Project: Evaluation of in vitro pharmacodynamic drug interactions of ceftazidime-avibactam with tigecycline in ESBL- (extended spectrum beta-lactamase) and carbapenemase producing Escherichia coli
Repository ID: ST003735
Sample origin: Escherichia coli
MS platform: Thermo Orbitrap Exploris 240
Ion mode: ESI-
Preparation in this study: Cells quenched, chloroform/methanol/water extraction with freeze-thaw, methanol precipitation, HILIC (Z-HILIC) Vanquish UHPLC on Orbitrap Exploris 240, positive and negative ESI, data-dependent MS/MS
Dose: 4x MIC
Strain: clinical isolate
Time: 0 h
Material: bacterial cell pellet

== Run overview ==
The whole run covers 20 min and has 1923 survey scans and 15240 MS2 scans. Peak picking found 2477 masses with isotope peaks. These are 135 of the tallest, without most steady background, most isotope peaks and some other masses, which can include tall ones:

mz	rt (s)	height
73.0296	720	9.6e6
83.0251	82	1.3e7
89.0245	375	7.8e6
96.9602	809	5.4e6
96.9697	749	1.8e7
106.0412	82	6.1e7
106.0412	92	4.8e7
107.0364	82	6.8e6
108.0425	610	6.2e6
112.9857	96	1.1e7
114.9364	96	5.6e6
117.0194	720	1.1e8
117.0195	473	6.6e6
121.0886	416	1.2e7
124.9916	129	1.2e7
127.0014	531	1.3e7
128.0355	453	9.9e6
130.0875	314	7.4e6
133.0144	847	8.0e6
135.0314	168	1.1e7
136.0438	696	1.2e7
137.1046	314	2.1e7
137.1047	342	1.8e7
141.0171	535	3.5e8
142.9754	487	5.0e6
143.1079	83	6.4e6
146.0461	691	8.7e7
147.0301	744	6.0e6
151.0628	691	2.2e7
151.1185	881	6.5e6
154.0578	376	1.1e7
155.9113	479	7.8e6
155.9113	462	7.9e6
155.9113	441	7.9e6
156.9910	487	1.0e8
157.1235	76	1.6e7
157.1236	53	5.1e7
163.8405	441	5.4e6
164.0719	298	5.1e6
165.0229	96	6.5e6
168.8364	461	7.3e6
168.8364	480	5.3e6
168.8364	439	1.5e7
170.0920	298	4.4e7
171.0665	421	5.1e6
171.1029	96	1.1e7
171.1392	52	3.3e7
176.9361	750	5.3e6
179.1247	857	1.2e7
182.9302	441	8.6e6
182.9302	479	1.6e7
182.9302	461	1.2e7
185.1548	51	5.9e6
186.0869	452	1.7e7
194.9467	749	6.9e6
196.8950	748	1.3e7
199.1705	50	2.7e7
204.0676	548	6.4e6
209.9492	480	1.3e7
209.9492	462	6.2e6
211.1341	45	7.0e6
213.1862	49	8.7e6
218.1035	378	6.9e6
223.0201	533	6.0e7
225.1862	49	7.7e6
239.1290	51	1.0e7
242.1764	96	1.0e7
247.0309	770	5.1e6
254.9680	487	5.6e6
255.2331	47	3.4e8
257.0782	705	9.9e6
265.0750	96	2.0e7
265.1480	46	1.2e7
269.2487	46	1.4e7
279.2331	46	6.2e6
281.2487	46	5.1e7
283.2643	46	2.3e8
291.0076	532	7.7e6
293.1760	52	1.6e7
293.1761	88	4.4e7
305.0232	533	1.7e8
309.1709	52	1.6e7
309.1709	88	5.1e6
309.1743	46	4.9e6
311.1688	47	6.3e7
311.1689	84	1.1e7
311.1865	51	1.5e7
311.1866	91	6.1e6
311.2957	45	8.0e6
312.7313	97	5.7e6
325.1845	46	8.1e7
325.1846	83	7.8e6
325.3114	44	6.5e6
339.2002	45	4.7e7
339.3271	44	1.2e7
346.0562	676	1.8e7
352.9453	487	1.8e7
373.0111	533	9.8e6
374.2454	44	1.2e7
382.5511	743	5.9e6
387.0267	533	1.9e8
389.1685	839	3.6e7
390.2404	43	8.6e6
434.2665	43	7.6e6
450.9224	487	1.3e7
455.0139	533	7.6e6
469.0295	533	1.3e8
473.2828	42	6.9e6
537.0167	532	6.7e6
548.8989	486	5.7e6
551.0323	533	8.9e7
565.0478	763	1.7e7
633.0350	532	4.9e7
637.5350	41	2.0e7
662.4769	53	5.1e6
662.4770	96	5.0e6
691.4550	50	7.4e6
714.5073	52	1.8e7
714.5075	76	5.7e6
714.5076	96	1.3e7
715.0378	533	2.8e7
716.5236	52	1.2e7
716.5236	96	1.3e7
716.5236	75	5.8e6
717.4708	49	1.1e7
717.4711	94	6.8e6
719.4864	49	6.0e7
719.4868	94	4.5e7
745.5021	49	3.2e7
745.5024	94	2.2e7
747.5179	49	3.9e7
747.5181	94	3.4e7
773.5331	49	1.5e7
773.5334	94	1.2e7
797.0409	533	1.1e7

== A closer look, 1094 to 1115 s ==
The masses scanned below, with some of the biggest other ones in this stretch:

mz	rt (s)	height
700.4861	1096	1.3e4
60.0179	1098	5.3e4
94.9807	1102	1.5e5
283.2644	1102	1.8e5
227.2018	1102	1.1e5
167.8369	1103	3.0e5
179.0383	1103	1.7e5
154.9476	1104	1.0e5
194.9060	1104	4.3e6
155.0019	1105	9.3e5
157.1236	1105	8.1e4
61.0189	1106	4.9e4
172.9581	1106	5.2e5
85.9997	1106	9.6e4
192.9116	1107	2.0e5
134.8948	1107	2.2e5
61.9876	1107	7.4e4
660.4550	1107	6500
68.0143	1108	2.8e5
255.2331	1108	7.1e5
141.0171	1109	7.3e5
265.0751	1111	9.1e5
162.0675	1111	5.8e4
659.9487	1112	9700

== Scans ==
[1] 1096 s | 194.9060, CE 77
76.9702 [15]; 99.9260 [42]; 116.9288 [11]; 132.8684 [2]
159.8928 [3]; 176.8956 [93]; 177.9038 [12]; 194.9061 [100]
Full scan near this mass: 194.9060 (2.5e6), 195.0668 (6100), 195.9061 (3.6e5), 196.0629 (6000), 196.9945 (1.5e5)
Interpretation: Likely inorganic or metal-containing ion. (p = 0.80)

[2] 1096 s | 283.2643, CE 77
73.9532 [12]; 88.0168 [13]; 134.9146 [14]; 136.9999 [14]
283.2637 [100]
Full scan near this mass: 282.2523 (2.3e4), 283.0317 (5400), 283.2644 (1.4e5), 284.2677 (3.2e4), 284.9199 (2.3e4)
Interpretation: Best ion formula, uncertain: C18H35O2-.

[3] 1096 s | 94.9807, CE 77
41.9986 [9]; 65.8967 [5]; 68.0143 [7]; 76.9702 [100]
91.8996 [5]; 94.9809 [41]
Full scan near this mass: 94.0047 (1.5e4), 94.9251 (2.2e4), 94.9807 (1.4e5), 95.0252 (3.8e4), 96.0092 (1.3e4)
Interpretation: Composition CH3O3S-; not identified further. This scan alone may not settle the call. (p = 0.98).
Chance of each structure for CH4O3S [M-H]-: Methanesulfonic acid, CS(=O)(=O)O, p=0.26 | C=S(=O)(O)O, p=0.06 | hydroxymethanesulfinic acid, O=S(O)CO, p=0.03 | none of these, p=0.65
Peak assignments: 76.9702 CHO2S- (H2O lost) | 94.9809 precursor

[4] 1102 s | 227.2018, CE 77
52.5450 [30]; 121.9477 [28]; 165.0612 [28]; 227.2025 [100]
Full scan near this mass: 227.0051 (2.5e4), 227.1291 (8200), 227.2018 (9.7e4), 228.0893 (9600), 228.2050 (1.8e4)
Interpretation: Best ion formula, uncertain: C14H27O2-. This scan alone may not settle the call.

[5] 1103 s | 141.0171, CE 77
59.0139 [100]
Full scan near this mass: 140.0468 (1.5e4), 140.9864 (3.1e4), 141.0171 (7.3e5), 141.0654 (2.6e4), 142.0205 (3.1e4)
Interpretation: Best ion formula, uncertain: C4H6NaO4-. Another ion of the same compound would help confirm this. (p = 0.73).
Peak assignments: 59.0139 C2H3O2- (C2H3NaO2 lost)

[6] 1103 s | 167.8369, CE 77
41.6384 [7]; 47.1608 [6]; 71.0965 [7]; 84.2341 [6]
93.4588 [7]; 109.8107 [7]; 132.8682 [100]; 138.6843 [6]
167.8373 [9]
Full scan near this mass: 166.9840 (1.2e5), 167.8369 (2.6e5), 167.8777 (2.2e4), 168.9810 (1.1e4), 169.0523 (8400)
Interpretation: Likely inorganic or metal-containing ion. This scan alone may not settle the call. (p = 0.76)

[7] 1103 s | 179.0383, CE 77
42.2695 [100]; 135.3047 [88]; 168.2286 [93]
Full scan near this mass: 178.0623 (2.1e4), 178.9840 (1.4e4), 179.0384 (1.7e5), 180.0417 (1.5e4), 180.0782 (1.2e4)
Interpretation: Best ion formula, uncertain: C6H11O4S-. This scan alone may not settle the call. Some main peaks are unassigned, so the spectrum may be mixed.

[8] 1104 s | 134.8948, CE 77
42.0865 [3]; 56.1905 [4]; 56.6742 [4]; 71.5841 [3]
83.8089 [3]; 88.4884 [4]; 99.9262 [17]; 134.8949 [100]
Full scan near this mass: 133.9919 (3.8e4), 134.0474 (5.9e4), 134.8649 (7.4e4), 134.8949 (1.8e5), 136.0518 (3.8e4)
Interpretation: Likely inorganic or metal-containing ion. This scan alone may not settle the call. (p = 0.78)

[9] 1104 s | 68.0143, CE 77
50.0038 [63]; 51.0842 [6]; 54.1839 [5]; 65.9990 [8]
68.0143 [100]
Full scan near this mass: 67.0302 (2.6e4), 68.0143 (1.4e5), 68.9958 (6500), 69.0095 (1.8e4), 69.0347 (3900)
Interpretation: Ion C3H2NO-, likely [M-H]- of C3H3NO; structure open. This scan alone may not settle the call. (p = 0.85).
Peak assignments: 50.0038 C3N- (H2O lost) | 68.0143 precursor

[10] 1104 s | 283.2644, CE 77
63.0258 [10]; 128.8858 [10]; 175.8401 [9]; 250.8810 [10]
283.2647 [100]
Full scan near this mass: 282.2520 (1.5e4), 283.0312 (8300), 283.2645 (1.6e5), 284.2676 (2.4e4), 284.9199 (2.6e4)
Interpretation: Composition C18H35O2-; not identified further.

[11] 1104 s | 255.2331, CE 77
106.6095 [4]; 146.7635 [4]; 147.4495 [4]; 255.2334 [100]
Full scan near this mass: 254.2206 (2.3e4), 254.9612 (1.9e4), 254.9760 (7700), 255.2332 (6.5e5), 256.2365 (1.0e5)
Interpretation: Best ion formula, uncertain: C16H31O2-. This scan alone may not settle the call.

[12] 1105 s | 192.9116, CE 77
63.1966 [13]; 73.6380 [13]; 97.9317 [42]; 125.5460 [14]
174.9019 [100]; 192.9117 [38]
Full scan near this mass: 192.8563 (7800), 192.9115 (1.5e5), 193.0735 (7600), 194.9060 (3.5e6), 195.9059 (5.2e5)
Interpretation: Likely inorganic or metal-containing ion. This scan alone may not settle the call. (p = 0.78)

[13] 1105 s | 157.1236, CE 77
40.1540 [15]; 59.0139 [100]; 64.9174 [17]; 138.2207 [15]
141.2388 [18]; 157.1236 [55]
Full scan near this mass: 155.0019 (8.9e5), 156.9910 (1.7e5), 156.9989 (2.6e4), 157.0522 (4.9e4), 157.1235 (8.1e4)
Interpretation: Ion C9H17O2-, likely [M-H]- of C9H18O2; structure open. This scan alone may not settle the call. (p = 0.75) The spectrum may be mixed.
Chance of each structure for C9H18O2 [M-H]-: Heptyl acetate, CCCCCCCOC(C)=O, p=0.26 | none of these, p=0.74
Peak assignments: 59.0139 C2H3O2- (C7H14 lost) | 157.1236 precursor

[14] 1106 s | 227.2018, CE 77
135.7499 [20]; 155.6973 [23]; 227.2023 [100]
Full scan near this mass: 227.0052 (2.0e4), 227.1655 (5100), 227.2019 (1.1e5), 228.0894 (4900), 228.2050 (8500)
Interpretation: Best ion formula, uncertain: C14H27O2-. This scan alone may not settle the call.

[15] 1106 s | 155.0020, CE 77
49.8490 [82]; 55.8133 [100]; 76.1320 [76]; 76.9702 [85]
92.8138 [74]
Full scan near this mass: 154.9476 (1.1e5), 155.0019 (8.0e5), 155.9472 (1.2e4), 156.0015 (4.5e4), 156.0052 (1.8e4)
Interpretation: Composition C3H7O5S-; not identified further. This scan alone may not settle the call.

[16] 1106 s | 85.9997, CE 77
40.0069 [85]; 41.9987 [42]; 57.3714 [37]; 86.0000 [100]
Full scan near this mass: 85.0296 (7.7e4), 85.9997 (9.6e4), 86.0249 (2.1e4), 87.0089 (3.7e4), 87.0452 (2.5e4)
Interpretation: Composition CN3O2-; not identified further.

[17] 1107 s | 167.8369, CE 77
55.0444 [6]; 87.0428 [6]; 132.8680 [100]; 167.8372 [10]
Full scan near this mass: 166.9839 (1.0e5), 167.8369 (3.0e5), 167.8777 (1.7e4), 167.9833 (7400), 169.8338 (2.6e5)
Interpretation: Likely inorganic or metal-containing ion. This scan alone may not settle the call. (p = 0.75)

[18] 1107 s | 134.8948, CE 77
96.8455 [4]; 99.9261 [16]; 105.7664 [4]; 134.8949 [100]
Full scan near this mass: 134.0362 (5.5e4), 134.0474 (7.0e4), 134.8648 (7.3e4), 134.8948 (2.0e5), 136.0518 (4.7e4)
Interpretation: Likely inorganic or metal-containing ion. This scan alone may not settle the call. (p = 0.78)

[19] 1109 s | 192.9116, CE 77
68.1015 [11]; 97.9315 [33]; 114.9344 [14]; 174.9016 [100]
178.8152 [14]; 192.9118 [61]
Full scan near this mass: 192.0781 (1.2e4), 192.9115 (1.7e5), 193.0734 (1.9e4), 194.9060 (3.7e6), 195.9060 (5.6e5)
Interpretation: Likely inorganic or metal-containing ion. This scan alone may not settle the call. (p = 0.78)

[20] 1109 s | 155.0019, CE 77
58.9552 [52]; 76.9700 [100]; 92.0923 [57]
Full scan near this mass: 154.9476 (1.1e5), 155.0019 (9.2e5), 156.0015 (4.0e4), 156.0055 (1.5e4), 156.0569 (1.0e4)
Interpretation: Best ion formula, uncertain: C3H7O5S-. This scan alone may not settle the call.

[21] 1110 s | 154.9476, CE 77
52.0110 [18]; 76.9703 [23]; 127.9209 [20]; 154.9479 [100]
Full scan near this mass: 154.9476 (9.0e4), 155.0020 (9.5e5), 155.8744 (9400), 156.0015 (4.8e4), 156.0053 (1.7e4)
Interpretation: Best ion formula, uncertain: C2H3O4S2-. This scan alone may not settle the call. The spectrum may be mixed.

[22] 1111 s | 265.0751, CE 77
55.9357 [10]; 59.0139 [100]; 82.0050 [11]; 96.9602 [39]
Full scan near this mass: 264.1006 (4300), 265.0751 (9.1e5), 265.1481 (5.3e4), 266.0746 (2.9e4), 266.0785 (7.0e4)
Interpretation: Best ion formula, uncertain: C10H17O6S-. (p = 0.71).
Peak assignments: 59.0139 C2H3O2- | 96.9602 HO4S-

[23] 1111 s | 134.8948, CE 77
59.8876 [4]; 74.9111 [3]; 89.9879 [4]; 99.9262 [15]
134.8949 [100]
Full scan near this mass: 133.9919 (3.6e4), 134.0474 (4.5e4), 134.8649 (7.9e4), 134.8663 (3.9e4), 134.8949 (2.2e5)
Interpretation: Likely inorganic or metal-containing ion. This scan alone may not settle the call. (p = 0.78)

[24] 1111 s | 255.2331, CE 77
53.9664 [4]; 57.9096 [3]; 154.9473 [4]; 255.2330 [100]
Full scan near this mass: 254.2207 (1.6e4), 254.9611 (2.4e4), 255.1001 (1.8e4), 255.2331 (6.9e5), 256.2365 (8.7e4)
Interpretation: Composition C16H31O2-; not identified further.

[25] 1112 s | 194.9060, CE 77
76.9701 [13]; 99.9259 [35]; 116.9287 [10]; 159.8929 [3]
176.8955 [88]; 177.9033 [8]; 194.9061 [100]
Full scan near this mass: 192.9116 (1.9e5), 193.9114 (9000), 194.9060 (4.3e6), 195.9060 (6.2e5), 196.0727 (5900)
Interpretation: Likely inorganic or metal-containing ion. (p = 0.80)

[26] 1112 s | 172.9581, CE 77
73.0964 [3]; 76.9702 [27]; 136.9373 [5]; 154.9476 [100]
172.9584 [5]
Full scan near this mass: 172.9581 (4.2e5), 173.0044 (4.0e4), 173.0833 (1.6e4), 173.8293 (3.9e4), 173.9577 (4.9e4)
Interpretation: Best ion formula, uncertain: C2H5O5S2-. This scan alone may not settle the call. (p = 0.87).
Peak assignments: 76.9702 CHO2S- (CH4O3S lost) | 136.9373 C2HO3S2- (2 H2O lost) | 154.9476 C2H3O4S2- (H2O lost) | 172.9584 precursor

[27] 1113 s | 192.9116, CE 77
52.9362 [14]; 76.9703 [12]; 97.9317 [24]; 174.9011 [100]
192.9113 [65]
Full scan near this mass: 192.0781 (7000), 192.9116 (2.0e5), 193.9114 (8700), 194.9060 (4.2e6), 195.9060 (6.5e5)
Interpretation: Likely inorganic or metal-containing ion. This scan alone may not settle the call. (p = 0.78)

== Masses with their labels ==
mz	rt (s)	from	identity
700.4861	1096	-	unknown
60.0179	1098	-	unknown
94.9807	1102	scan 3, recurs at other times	probably CH3O3S- (perhaps background, or a peak's tail)
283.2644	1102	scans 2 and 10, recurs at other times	tentatively C18H35O2- (perhaps background, or a peak's tail)
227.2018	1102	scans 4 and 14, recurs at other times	tentatively C14H27O2- (perhaps background, or a peak's tail)
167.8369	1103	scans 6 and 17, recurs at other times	probably an inorganic or metal-containing ion (perhaps background, or a peak's tail)
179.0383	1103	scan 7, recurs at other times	tentatively C6H11O4S- (the spectrum may be mixed) (perhaps background, or a peak's tail)
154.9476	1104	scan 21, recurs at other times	tentatively C2H3O4S2- (the spectrum may be mixed) (perhaps background, or a peak's tail)
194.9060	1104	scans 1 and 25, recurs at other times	probably an inorganic or metal-containing ion (perhaps background, or a peak's tail)
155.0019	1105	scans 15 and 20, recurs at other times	probably C3H7O5S- (perhaps background, or a peak's tail)
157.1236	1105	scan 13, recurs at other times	probably C9H18O2 [M-H]- (the spectrum may be mixed) (perhaps background, or a peak's tail)
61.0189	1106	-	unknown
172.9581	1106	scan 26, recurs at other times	tentatively C2H5O5S2- (perhaps background, or a peak's tail)
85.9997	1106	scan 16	probably CN3O2-
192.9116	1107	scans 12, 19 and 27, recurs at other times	probably an inorganic or metal-containing ion (perhaps background, or a peak's tail)
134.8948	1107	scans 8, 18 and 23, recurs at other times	probably an inorganic or metal-containing ion (perhaps background, or a peak's tail)
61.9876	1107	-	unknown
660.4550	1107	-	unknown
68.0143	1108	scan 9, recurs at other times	probably C3H3NO [M-H]- (perhaps background, or a peak's tail)
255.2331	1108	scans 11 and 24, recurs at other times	tentatively C16H31O2- (perhaps background, or a peak's tail)
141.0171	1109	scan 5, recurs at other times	tentatively C4H6NaO4- (perhaps background, or a peak's tail)
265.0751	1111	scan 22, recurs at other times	tentatively C10H17O6S- (perhaps background, or a peak's tail)
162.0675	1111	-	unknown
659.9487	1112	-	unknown